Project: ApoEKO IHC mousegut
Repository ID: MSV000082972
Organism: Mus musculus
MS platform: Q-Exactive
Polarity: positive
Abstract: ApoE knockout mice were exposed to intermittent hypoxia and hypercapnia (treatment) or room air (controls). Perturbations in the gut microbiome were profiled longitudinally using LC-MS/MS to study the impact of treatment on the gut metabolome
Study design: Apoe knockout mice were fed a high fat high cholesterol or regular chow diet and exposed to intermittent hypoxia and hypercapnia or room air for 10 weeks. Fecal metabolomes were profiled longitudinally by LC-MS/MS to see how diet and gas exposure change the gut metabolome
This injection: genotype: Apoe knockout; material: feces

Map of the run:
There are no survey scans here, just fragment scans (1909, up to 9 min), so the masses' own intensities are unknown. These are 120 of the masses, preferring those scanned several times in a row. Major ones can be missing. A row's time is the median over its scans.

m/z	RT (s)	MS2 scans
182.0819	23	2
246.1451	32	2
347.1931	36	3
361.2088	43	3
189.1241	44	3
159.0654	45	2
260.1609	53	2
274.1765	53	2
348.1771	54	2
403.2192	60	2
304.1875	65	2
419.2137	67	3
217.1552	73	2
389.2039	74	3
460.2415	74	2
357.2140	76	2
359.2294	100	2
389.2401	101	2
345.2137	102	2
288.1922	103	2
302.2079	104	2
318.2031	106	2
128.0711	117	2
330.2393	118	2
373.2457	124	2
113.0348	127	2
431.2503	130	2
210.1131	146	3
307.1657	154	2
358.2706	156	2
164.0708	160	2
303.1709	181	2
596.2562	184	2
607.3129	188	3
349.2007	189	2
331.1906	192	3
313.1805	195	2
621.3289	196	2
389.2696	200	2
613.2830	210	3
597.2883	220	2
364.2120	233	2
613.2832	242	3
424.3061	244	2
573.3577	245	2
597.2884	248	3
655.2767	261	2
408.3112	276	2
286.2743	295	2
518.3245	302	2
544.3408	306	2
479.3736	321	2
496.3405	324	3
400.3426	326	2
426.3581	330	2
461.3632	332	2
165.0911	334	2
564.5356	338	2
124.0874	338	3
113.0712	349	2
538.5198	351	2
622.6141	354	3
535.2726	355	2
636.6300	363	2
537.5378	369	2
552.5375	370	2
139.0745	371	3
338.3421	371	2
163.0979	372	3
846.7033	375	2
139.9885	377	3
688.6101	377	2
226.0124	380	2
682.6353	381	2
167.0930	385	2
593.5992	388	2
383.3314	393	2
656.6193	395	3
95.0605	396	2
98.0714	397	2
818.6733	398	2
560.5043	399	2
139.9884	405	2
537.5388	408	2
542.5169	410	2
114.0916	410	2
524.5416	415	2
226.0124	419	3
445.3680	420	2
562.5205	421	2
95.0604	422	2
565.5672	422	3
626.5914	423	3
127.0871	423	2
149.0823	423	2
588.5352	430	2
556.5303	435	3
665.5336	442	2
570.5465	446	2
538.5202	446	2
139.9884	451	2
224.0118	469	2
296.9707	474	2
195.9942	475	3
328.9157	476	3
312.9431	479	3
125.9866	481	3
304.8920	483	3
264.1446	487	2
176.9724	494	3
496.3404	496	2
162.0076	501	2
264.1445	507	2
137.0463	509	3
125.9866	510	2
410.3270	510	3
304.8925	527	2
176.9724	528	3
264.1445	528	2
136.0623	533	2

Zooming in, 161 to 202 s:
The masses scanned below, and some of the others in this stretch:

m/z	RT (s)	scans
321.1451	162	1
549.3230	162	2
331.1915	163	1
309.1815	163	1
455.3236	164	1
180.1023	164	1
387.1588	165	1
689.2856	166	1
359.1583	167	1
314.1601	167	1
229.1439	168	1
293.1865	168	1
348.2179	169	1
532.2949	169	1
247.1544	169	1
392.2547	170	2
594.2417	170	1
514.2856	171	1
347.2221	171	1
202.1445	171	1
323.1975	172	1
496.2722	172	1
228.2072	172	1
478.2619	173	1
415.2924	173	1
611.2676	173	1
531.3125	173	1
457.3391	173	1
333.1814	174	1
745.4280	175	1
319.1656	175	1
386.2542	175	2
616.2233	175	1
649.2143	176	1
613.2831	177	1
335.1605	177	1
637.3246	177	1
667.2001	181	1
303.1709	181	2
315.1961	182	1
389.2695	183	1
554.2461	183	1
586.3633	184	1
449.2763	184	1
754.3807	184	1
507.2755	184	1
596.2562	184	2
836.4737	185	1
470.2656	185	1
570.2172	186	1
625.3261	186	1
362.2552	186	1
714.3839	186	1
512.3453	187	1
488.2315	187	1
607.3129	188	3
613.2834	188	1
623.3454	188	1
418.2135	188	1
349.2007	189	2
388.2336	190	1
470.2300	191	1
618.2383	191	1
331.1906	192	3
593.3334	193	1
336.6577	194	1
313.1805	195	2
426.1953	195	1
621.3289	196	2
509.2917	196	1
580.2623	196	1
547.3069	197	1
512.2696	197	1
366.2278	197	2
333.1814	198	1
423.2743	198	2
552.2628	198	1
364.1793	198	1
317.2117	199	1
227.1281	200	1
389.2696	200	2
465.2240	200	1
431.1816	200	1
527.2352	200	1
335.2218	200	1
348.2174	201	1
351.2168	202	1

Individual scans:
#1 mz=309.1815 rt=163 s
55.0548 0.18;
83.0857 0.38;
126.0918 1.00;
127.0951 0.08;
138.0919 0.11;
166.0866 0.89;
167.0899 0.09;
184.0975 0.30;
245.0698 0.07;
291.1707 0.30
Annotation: Ion formula probably C16H25N2O4+. This spectrum alone may not be enough to confirm it.
Peaks:
- 291.1707: C16H23N2O3+
- 184.0975: C9H14NO3+
- 166.0866: C9H12NO2+
- 138.0919: C8H12NO+
- 126.0918: C7H12NO+
- 83.0857: C6H11+
- 55.0548: C4H7+

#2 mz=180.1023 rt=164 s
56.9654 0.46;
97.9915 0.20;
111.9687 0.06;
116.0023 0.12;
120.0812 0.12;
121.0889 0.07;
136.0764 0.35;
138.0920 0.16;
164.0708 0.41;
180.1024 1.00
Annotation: Ion formula probably C10H14NO2+.
Peaks:
- 180.1024: precursor
- 164.0708: C9H10NO2+
- 138.0920: C8H12NO+
- 136.0764: C8H10NO+
- 121.0889: C8H11N+•
- 120.0812: C8H10N+

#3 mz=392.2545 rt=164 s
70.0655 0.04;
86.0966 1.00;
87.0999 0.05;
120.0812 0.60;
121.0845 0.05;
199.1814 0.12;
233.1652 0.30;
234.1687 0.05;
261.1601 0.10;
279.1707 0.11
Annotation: C21H34N3O4+; most likely C21H33N3O4 as [M+H]+. No structure assigned.
Peaks:
- 279.1707: C15H23N2O3+
- 261.1601: C15H21N2O2+
- 233.1652: C14H21N2O+
- 199.1814: C11H23N2O+
- 120.0812: C8H10N+
- 86.0966: C5H12N+
- 70.0655: C4H8N+
Chance of each structure for C21H33N3O4 [M+H]+:
- 14% Leu-Leu-Phe, CC(C)CC(N)C(=O)NC(CC(C)C)C(=O)NC(Cc1ccccc1)C(=O)O
- 5% Ile-Leu-Phe, CCC(C)C(N)C(=O)NC(CC(C)C)C(=O)NC(Cc1ccccc1)C(=O)O
- 4% Ile-Ile-Phe, CCC(C)C(N)C(=O)NC(C(=O)NC(Cc1ccccc1)C(=O)O)C(C)CC
- 3% Leu-Ile-Phe, CCC(C)C(NC(=O)C(N)CC(C)C)C(=O)NC(Cc1ccccc1)C(=O)O
- 74% something else

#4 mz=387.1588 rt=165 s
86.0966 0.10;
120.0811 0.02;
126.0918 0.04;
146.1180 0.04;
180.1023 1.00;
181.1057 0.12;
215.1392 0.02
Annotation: Formula candidates: C17H27N2O6S+ 0.69. The first would be C17H26N2O6S as [M+H]+. Under C17H27N2O6S+: assigned ions: 180.1023 C10H14NO2+, 126.0918 C7H12NO+, 86.0966 C5H12N+.

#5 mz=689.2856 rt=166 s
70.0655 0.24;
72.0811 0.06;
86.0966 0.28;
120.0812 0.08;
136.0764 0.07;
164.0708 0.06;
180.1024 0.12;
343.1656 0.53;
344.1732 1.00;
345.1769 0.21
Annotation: Low-mass fragments fit 136.0764 C8H10NO+, 120.0812 C8H10N+, 86.0966 C5H12N+, 72.0811 C4H10N+, 70.0655 C4H8N+. Possible markers: 86.0966 (leucine or isoleucine immonium), 70.0655 (proline immonium). Formula candidates: C33H45N4O10S+ 0.10.

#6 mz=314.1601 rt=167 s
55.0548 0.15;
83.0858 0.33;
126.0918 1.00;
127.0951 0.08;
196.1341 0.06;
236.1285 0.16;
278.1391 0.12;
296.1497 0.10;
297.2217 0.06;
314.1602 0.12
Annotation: Ion formula C15H24NO6+; adduct and structure open. A better scan would help confirm this.
Peaks:
- 314.1602: precursor
- 296.1497: C15H22NO5+
- 278.1391: C15H20NO4+
- 236.1285: C13H18NO3+
- 196.1341: C11H18NO2+
- 126.0918: C7H12NO+
- 83.0858: C6H11+
- 55.0548: C4H7+

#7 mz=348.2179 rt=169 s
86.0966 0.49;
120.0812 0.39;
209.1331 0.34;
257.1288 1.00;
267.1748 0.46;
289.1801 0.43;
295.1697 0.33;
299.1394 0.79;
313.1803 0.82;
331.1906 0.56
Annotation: Ion formula probably C20H30NO4+.
Peaks:
- 331.1906: C20H27O4+
- 313.1803: C20H25O3+
- 295.1697: C20H23O2+
- 289.1801: C18H25O3+
- 267.1748: C19H23O+

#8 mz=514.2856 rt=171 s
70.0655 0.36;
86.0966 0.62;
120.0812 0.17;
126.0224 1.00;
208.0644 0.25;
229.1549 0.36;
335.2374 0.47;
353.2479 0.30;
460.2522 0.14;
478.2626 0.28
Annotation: C26H44NO7S+; most likely C26H43NO7S as [M+H]+. No structure assigned. Class: Steroids and steroid derivatives.
Peaks:
- 478.2626: C26H40NO5S+
- 460.2522: C26H38NO4S+
- 353.2479: C24H33O2+
- 335.2374: C24H31O+
- 208.0644: C7H14NO4S+
- 126.0224: C2H8NO3S+
- 120.0812: C8H10N+
- 86.0966: C5H12N+
- 70.0655: C4H8N+
Chance of each structure for C26H43NO7S [M+H]+:
- 11% 7-oxo-taurodeoxycholate, CC(CCC(=O)NCCS(=O)(=O)O)C1CCC2C3C(=O)CC4CC(O)CCC4(C)C3CC(O)C12C
- 6% CC(CCC(=O)NCCS(=O)(=O)O)C1CCC2C3C(=O)C(O)C4CC(O)CCC4(C)C3CCC12C (in silico)
- 83% something else

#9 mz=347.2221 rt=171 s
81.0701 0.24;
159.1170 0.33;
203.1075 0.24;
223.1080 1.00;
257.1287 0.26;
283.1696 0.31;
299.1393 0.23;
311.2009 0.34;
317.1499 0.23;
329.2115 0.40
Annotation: Losses from the precursor: H2O to 329.2115, 2 H2O to 311.2009. Low-mass fragments fit 159.1170 C12H15+, 81.0701 C6H9+.

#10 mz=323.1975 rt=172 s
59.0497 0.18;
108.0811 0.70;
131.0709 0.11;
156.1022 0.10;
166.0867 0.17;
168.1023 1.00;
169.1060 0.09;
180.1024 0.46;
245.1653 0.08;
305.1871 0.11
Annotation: Ion formula probably C17H27N2O4+.
Peaks:
- 305.1871: C17H25N2O3+
- 245.1653: C15H21N2O+
- 180.1024: C10H14NO2+
- 168.1023: C9H14NO2+
- 166.0867: C9H12NO2+
- 156.1022: C8H14NO2+
- 131.0709: C6H11O3+
- 108.0811: C7H10N+
- 59.0497: C3H7O+

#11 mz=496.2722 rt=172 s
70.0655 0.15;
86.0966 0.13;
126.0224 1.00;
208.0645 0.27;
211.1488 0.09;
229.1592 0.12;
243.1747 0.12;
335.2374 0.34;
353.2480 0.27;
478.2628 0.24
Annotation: Ion formula C26H42NO6S+; adduct and structure open. Class: Steroids and steroid derivatives.
Peaks:
- 478.2628: C26H40NO5S+
- 353.2480: C24H33O2+
- 335.2374: C24H31O+
- 243.1747: C17H23O+
- 229.1592: C16H21O+
- 211.1488: C16H19+
- 208.0645: C7H14NO4S+
- 126.0224: C2H8NO3S+
- 86.0966: C5H12N+
- 70.0655: C4H8N+
Chance of each structure:
- 10% CC(CCC(=O)NCCS(=O)(=O)O)C1CCC2C3CCC4CC(=O)CCC4(C)C3=CC(O)C12C as [M+H]+ (in silico)
- 9% CC(CCC(=O)NCCS(=O)(=O)O)C1CCC2C3C(O)CC4CC(=O)CCC4(C)C3CC(O)C12C as [M+H-H2O]+
- 81% something else

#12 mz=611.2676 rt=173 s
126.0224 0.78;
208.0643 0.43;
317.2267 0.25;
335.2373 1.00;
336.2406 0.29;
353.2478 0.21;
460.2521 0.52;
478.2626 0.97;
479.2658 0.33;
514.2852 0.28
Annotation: C26H47N2O10S2+; most likely C26H43NO10S2 as [M+NH4]+. No structure assigned. Class: Steroids and steroid derivatives.
Peaks:
- 514.2852: C26H44NO7S+
- 208.0643: C7H14NO4S+
- 126.0224: C2H8NO3S+

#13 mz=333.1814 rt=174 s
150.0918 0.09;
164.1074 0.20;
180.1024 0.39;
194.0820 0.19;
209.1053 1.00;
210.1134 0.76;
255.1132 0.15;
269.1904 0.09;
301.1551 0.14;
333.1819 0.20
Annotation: Ion formula probably C18H25N2O4+.
Peaks:
- 333.1819: precursor
- 301.1551: C17H21N2O3+
- 255.1132: C15H15N2O2+
- 210.1134: C11H16NO3+
- 209.1053: C11H15NO3+•
- 194.0820: C10H12NO3+
- 180.1024: C10H14NO2+
- 164.1074: C10H14NO+
- 150.0918: C9H12NO+

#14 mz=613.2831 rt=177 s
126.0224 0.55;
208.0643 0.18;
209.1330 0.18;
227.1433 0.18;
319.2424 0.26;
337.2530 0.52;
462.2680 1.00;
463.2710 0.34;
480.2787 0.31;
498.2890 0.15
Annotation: Ion formula C26H49N2O10S2+; adduct and structure open.
Peaks:
- 227.1433: C16H19O+
- 208.0643: C7H14NO4S+
- 126.0224: C2H8NO3S+

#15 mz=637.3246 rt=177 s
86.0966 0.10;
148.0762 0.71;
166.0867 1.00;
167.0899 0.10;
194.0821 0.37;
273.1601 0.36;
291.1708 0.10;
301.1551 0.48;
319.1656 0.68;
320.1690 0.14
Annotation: Ion formula probably C34H45N4O8+.
Peaks:
- 319.1656: C17H23N2O4+
- 301.1551: C17H21N2O3+
- 291.1708: C16H23N2O3+
- 273.1601: C16H21N2O2+
- 194.0821: C10H12NO3+
- 166.0867: C9H12NO2+
- 148.0762: C9H10NO+
- 86.0966: C5H12N+

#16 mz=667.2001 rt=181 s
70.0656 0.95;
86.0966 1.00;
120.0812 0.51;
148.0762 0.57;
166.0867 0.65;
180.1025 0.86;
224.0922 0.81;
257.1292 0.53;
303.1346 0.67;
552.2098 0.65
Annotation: Low-mass fragments fit 120.0812 C8H10N+, 86.0966 C5H12N+, 70.0656 C4H8N+. Possible markers: 120.0812 (phenylalanine immonium), 86.0966 (leucine or isoleucine immonium), 70.0656 (proline immonium). Formula candidates: C29H35N2O16+ 0.28.

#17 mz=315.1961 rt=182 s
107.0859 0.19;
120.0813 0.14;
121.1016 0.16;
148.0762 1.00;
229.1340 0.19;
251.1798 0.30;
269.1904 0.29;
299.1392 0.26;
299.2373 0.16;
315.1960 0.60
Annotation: Losses from the precursor: CH2O2 to 269.1904, CH2O2 + H2O to 251.1798. Low-mass fragments fit 121.1016 C9H13+, 120.0813 C8H10N+, 107.0859 C8H11+.

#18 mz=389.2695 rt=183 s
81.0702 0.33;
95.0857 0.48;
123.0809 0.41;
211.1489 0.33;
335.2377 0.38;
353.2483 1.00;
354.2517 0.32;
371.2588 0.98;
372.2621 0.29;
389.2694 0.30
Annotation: Losses from the precursor: H2O to 371.2588, 2 H2O to 353.2483, 3 H2O to 335.2377. Low-mass fragments fit 123.0809 C8H11O+, 95.0857 C7H11+, 81.0702 C6H9+.

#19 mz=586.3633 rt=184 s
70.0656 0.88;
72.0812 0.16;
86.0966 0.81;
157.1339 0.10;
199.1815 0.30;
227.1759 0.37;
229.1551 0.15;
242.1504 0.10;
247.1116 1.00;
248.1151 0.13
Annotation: Low-mass fragments fit 157.1339 C8H17N2O+, 86.0966 C5H12N+, 72.0812 C4H10N+, 70.0656 C4H8N+. Possible markers: 86.0966 (leucine or isoleucine immonium), 70.0656 (proline immonium).

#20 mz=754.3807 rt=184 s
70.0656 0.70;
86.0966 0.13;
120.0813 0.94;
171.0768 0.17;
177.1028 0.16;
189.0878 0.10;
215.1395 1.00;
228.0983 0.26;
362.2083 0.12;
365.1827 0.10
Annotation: Low-mass fragments fit 171.0768 C7H11N2O3+, 120.0813 C8H10N+, 86.0966 C5H12N+, 70.0656 C4H8N+. Possible markers: 120.0813 (phenylalanine immonium), 70.0656 (proline immonium).

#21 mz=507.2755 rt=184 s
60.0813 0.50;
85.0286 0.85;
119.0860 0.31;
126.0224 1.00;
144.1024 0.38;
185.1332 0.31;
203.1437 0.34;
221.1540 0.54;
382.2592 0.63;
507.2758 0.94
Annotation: C23H43N2O8S+; most likely C23H42N2O8S as [M+H]+. No structure assigned.
Peaks:
- 507.2758: precursor
- 382.2592: C21H36NO5+
- 221.1540: C14H21O2+
- 203.1437: C14H19O+
- 185.1332: C14H17+
- 144.1024: C7H14NO2+
- 126.0224: C2H8NO3S+
- 119.0860: C9H11+
- 85.0286: C4H5O2+
- 60.0813: C3H10N+
Chance of each structure for C23H42N2O8S [M+H]+:
- 11% C[N+](C)(C)CC(CC(=O)[O-])OC(=O)CCCCCCCC=CCCCC(=O)NCCS(=O)(=O)O (in silico)
- 89% something else

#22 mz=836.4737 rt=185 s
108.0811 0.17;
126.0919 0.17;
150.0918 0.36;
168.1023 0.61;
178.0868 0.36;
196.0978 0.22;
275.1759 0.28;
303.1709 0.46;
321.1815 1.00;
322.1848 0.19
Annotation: Low-mass fragments fit 150.0918 C9H12NO+, 126.0919 C7H12NO+, 108.0811 C7H10N+.

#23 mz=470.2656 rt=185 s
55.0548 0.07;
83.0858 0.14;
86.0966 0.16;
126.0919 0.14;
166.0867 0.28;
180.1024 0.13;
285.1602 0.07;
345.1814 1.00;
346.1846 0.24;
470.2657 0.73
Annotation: Ion formula probably C26H36N3O5+. A better scan would help confirm this.
Peaks:
- 470.2657: precursor
- 345.1814: C19H25N2O4+
- 285.1602: C17H21N2O2+
- 180.1024: C10H14NO2+
- 166.0867: C9H12NO2+
- 126.0919: C7H12NO+
- 86.0966: C5H12N+
- 83.0858: C6H11+
- 55.0548: C4H7+

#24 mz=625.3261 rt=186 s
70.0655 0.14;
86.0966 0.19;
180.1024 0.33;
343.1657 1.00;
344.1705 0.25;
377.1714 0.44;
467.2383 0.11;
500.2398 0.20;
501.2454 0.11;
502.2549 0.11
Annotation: Ion formula probably C33H45N4O8+.
Peaks:
- 502.2549: C26H36N3O7+
- 500.2398: C26H34N3O7+
- 467.2383: C23H35N2O8+
- 377.1714: C19H25N2O6+
- 343.1657: C19H23N2O4+
- 180.1024: C10H14NO2+
- 86.0966: C5H12N+
- 70.0655: C4H8N+

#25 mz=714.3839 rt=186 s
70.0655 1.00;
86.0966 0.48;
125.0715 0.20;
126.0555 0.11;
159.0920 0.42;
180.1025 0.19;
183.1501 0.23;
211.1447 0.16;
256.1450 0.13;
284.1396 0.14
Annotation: Low-mass fragments fit 159.0920 C10H11N2+, 126.0555 C6H8NO2+, 125.0715 C6H9N2O+, 86.0966 C5H12N+, 70.0655 C4H8N+. Possible markers: 159.0920 (tryptophan immonium), 86.0966 (leucine or isoleucine immonium), 70.0655 (proline immonium).

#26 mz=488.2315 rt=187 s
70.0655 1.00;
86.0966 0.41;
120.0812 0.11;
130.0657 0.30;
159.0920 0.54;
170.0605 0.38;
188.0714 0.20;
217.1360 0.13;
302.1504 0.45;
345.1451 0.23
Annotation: [M+H]+ of C27H29N5O4; probably NC(Cc1c[nH]c2ccccc12)C(=O)N1CCCC1C(=O)NC(Cc1c[nH]c2ccccc12)C(=O)O or a near isomer.
Peaks:
- 345.1451: C16H19N5O4+•
- 302.1504: C16H20N3O3+
- 188.0714: C11H10NO2+
- 170.0605: C11H8NO+
- 159.0920: C10H11N2+
- 130.0657: C9H8N+
- 120.0812: C8H10N+
- 86.0966: C5H12N+
- 70.0655: C4H8N+

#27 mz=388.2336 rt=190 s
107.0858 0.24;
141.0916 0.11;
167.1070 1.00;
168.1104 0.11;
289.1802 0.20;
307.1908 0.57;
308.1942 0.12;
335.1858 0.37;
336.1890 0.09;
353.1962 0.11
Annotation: C19H34NO7+; most likely C19H30O7 as [M+NH4]+. No structure assigned.
Peaks:
- 353.1962: C19H29O6+
- 335.1858: C19H27O5+
- 307.1908: C18H27O4+
- 289.1802: C18H25O3+
- 167.1070: C10H15O2+
- 141.0916: C8H13O2+
- 107.0858: C8H11+

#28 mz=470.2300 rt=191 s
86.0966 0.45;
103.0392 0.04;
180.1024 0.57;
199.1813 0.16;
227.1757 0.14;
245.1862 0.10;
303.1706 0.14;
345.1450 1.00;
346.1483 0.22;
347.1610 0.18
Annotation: Low-mass fragments fit 86.0966 C5H12N+. Possible markers: 86.0966 (leucine or isoleucine immonium). Formula candidates: C20H37N3NaO6S+ 0.13.

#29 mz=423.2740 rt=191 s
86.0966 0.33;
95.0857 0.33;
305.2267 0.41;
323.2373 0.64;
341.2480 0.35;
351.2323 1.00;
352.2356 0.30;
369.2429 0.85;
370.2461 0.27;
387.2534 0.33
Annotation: Losses from the precursor: 2 H2O to 387.2534, 3 H2O to 369.2429. Low-mass fragments fit 95.0857 C7H11+, 86.0966 C5H12N+. Possible markers: 86.0966 (leucine or isoleucine immonium).

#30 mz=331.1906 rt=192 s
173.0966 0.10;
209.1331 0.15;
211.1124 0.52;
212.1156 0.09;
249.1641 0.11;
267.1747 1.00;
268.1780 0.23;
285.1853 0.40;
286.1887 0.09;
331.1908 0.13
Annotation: Ion formula C20H27O4+; adduct and structure open.
Peaks:
- 331.1908: precursor
- 285.1853: C19H25O2+
- 267.1747: C19H23O+
- 249.1641: C19H21+
- 211.1124: C15H15O+
- 209.1331: C16H17+
- 173.0966: C12H13O+

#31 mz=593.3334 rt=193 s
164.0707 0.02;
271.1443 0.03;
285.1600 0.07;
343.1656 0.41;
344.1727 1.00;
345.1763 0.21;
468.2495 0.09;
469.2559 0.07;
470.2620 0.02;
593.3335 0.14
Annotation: C33H45N4O6+; most likely C33H44N4O6 as [M+H]+. No structure assigned. Class: Tetrapyrroles and derivatives.
Peaks:
- 593.3335: precursor
- 468.2495: C26H34N3O5+
- 344.1727: C19H24N2O4+•
- 343.1656: C19H23N2O4+
- 285.1600: C17H21N2O2+
Chance of each structure for C33H44N4O6 [M+H]+:
- 16% CCC1=C(C)C(Cc2[nH]c(C=C3N=C(CC4NC(=O)C(C)C4CC)C(C)=C3CCC(=O)O)c(CCC(=O)O)c2C)NC1=O (in silico)
- 84% something else

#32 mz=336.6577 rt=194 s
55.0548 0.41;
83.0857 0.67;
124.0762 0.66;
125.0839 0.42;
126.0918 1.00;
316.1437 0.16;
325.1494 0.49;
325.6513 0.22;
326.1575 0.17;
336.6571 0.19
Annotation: Low-mass fragments fit 126.0918 C7H12NO+, 124.0762 C7H10NO+, 83.0857 C6H11+, 55.0548 C4H7+.

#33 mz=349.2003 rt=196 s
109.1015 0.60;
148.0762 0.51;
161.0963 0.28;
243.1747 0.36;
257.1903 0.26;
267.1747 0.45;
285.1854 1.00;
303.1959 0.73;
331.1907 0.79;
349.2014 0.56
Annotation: C20H29O5+; most likely C20H28O5 as [M+H]+. No structure assigned.
Peaks:
- 349.2014: precursor
- 331.1907: C20H27O4+
- 303.1959: C19H27O3+
- 285.1854: C19H25O2+
- 267.1747: C19H23O+
- 257.1903: C18H25O+
- 243.1747: C17H23O+
- 161.0963: C11H13O+
- 109.1015: C8H13+
Chance of each structure for C20H28O5 [M+H]+:
- 8% Gibberellin A53, C=C1CC23CC1(O)CCC2C1(C)CCCC(C)(C(=O)O)C1C3C(=O)O
- 3% C=C1CC(=O)C2C(C)(C(=O)O)CCCC2(C)C1CCC(C)=CC(=O)O
- 89% something else

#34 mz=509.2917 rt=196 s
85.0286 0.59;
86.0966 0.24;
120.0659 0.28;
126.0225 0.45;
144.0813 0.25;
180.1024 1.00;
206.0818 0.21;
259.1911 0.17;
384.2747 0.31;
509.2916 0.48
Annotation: C23H45N2O8S+; most likely C23H44N2O8S as [M+H]+. No structure assigned.
Peaks:
- 509.2916: precursor
- 384.2747: C21H38NO5+
- 259.1911: C14H27O4+
- 206.0818: C11H12NO3+
- 180.1024: C10H14NO2+
- 144.0813: C10H10N+
- 126.0225: C2H8NO3S+
- 120.0659: C4H10NO3+
- 86.0966: C5H12N+
- 85.0286: C4H5O2+
Chance of each structure for C23H44N2O8S [M+H]+:
- 21% C[N+](C)(C)CC(CC(=O)[O-])OC(=O)CCCCCCCCCCCCC(=O)NCCS(=O)(=O)O (in silico)
- 79% something else

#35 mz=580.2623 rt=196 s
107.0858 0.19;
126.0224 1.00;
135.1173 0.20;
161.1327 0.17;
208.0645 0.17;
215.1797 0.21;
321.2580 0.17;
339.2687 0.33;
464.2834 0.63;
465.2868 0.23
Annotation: [M+H]+ of C26H45NO9S2; best candidate, uncertain: taurodeoxycholic acid 3-sulfate, CC(CCC(=O)NCCS(=O)(=O)O)C1CCC2C3CCC4CC(OS(=O)(=O)O)CCC4(C)C3CC(O)C12C.
Peaks:
- 339.2687: C24H35O+
- 321.2580: C24H33+
- 215.1797: C16H23+
- 208.0645: C7H14NO4S+
- 161.1327: C12H17+
- 135.1173: C10H15+
- 126.0224: C2H8NO3S+
- 107.0858: C8H11+
Chance of each structure for C26H45NO9S2 [M+H]+:
- 55% taurodeoxycholic acid 3-sulfate, CC(CCC(=O)NCCS(=O)(=O)O)C1CCC2C3CCC4CC(OS(=O)(=O)O)CCC4(C)C3CC(O)C12C
- 4% Taurochenodeoxycholic acid 7-sulfate, CC(CCC(=O)NCCS(=O)(=O)O)C1CCC2C3C(OS(=O)(=O)O)CC4CC(O)CCC4(C)C3CCC12C
- 41% something else

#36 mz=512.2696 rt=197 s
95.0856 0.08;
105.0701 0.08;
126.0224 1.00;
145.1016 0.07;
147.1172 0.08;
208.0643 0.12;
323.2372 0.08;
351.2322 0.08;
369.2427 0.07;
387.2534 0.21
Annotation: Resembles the [M+H-2H2O]+ spectrum of taurohyocholic acid (CC(CCC(=O)NCCS(=O)(=O)O)C1CCC2C3C(O)C(O)C4CC(O)CCC4(C)C3CCC12C, m/z 480.2778); the precursor differs by +O2. That gives C26H42NO7S+. Reads as two more oxygens. The scaffold is a hypothesis.
Peaks:
- 387.2534: C24H35O4+
- 369.2427: C24H33O3+
- 351.2322: C24H31O2+
- 208.0643: C7H14NO4S+
- 147.1172: C11H15+
- 145.1016: C11H13+
- 126.0224: C2H8NO3S+
- 105.0701: C8H9+
- 95.0856: C7H11+

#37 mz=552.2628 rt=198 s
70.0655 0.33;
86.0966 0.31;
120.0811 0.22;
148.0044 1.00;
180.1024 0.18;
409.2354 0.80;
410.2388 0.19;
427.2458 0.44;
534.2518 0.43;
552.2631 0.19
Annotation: Ion formula probably C26H43NNaO8S+. Another ion of the same compound would help confirm this.
Peaks:
- 552.2631: precursor
- 534.2518: C26H41NNaO7S+
- 427.2458: C24H36NaO5+
- 180.1024: C10H14NO2+
- 148.0044: C2H7NNaO3S+
- 120.0811: C8H10N+
- 86.0966: C5H12N+
- 70.0655: C4H8N+

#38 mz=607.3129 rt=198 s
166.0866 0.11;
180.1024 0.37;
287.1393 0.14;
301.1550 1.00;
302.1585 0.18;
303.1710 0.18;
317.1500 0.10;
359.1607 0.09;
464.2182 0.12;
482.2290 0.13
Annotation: C33H43N4O7+; most likely C33H42N4O7 as [M+H]+. No structure assigned. Class: Tetrapyrroles and derivatives.
Peaks:
- 482.2290: C26H32N3O6+
- 464.2182: C26H30N3O5+
- 359.1607: C19H23N2O5+
- 317.1500: C17H21N2O4+
- 303.1710: C17H23N2O3+
- 301.1550: C17H21N2O3+
- 287.1393: C16H19N2O3+
- 180.1024: C10H14NO2+
- 166.0866: C9H12NO2+

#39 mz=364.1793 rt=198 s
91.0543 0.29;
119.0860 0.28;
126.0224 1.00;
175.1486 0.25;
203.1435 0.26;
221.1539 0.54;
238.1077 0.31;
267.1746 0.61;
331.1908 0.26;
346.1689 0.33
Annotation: A weak lead: FA 14:2;O2 amide of taurine, C16H29NO6S, [M+H]+.
Peaks:
- 346.1689: C16H28NO5S+
- 221.1539: C14H21O2+
- 203.1435: C14H19O+
- 175.1486: C13H19+
- 126.0224: C2H8NO3S+
- 119.0860: C9H11+
- 91.0543: C7H7+

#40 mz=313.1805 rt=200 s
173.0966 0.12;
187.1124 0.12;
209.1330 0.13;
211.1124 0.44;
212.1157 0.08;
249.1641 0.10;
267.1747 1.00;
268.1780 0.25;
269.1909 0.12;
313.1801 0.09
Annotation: Ion formula C20H25O3+; adduct and structure open.
Peaks:
- 313.1801: precursor
- 269.1909: C19H25O+
- 267.1747: C19H23O+
- 249.1641: C19H21+
- 211.1124: C15H15O+
- 209.1330: C16H17+
- 187.1124: C13H15O+
- 173.0966: C12H13O+

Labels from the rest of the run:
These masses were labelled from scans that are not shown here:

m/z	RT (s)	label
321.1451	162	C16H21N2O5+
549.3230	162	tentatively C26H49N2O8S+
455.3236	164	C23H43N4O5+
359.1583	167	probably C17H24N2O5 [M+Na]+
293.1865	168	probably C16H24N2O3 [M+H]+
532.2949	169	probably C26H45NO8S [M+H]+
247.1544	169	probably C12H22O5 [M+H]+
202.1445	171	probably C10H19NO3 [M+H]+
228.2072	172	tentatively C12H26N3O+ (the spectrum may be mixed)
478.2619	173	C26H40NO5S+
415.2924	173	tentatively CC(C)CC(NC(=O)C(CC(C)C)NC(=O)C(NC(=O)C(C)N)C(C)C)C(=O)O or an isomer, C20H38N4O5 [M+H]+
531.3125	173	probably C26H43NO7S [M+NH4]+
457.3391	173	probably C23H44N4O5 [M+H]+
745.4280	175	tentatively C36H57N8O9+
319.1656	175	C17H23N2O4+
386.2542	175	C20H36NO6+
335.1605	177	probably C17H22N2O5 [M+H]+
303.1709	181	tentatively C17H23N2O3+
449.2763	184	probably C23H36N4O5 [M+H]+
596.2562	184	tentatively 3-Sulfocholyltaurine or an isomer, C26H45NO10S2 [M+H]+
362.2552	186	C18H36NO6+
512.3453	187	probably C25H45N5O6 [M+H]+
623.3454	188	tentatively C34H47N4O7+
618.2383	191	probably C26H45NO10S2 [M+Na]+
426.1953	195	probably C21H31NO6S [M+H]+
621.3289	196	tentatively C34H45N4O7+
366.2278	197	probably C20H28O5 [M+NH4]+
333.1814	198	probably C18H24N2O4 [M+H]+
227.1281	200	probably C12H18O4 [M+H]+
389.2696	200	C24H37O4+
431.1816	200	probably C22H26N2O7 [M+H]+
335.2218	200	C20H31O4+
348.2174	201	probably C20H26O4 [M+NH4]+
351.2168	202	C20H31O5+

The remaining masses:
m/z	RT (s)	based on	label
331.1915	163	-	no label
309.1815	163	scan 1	tentatively C16H25N2O4+
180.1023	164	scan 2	tentatively C10H14NO2+
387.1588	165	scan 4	no label
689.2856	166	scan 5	no label
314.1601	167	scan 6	probably C15H24NO6+
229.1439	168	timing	probably [M+H-H2O]+ of the molecule that gives 247.1544 (C12H22O5)
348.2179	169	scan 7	tentatively C20H30NO4+
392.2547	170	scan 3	probably C21H33N3O4 [M+H]+
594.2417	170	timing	probably [M+H]+ of the molecule that gives 611.2676 (C26H43NO10S2)
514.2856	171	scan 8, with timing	probably [M+H]+ of the molecule that gives 531.3125 (C26H43NO7S)
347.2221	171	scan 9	no label
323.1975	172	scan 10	tentatively C17H27N2O4+
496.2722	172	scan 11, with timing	probably [M+H-2H2O]+ of the molecule that gives 532.2949 (C26H45NO8S)
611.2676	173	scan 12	probably C26H43NO10S2 [M+NH4]+
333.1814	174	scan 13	tentatively C18H25N2O4+
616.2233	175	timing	probably [M+Na]+ of the molecule that gives 611.2676 (C26H43NO10S2)
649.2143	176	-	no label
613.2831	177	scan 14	C26H49N2O10S2+
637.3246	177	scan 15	tentatively C34H45N4O8+
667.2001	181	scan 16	no label
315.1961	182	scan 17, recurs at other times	no label (perhaps background, or a peak's tail)
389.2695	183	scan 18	no label
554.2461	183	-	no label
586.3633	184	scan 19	no label
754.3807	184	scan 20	no label
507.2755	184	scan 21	probably C23H42N2O8S [M+H]+
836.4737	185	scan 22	no label
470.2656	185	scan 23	tentatively C26H36N3O5+
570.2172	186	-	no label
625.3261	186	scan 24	tentatively C33H45N4O8+
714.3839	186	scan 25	no label
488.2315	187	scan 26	likely NC(Cc1c[nH]c2ccccc12)C(=O)N1CCCC1C(=O)NC(Cc1c[nH]c2ccccc12)C(=O)O or an isomer, C27H29N5O4 [M+H]+
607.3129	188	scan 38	probably C33H42N4O7 [M+H]+
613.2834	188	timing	probably [M+NH4]+ of the molecule that gives 596.2562 (tentatively 3-Sulfocholyltaurine or an isomer)
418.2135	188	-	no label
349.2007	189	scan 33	probably C20H28O5 [M+H]+
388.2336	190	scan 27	probably C19H30O7 [M+NH4]+
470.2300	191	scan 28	no label
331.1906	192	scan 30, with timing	probably [M+H-H2O]+ of the molecule that gives 349.2007 (C20H28O5)
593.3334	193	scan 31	probably C33H44N4O6 [M+H]+
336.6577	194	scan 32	no label
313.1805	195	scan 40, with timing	probably [M+H-2H2O]+ of the molecule that gives 366.2278 (C20H28O5)
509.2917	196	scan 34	probably C23H44N2O8S [M+H]+
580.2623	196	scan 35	tentatively taurodeoxycholic acid 3-sulfate, C26H45NO9S2 [M+H]+
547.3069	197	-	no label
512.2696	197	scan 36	C26H42NO7S+
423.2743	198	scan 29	no label
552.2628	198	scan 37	tentatively C26H43NNaO8S+
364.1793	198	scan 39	tentatively FA 14:2;O2 amide of taurine, C16H29NO6S [M+H]+
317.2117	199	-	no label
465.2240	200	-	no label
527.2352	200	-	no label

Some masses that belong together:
- At 169 s, 2 masses probably come from one molecule, C26H45NO8S: 532.2949 [M+H]+ and 496.2722 [M+H-2H2O]+.
- At 169 s, 2 masses probably come from one molecule, C12H22O5: 247.1544 [M+H]+ and 229.1439 [M+H-H2O]+.
- At 173 s, 3 masses probably come from one molecule, C26H43NO10S2: 611.2676 [M+NH4]+, 594.2417 [M+H]+ and 616.2233 [M+Na]+.
- At 173 s, 2 masses probably come from one molecule, C26H43NO7S: 531.3125 [M+NH4]+ and 514.2856 [M+H]+.
- At 184 s, 2 masses probably come from one molecule, tentatively 3-Sulfocholyltaurine or an isomer (C26H45NO10S2): 596.2562 [M+H]+ and 613.2834 [M+NH4]+.
- At 189 s, 2 masses probably come from one molecule, C20H28O5: 349.2007 [M+H]+ and 331.1906 [M+H-H2O]+.
- At 197 s, 2 masses probably come from one molecule, C20H28O5: 366.2278 [M+NH4]+ and 313.1805 [M+H-2H2O]+.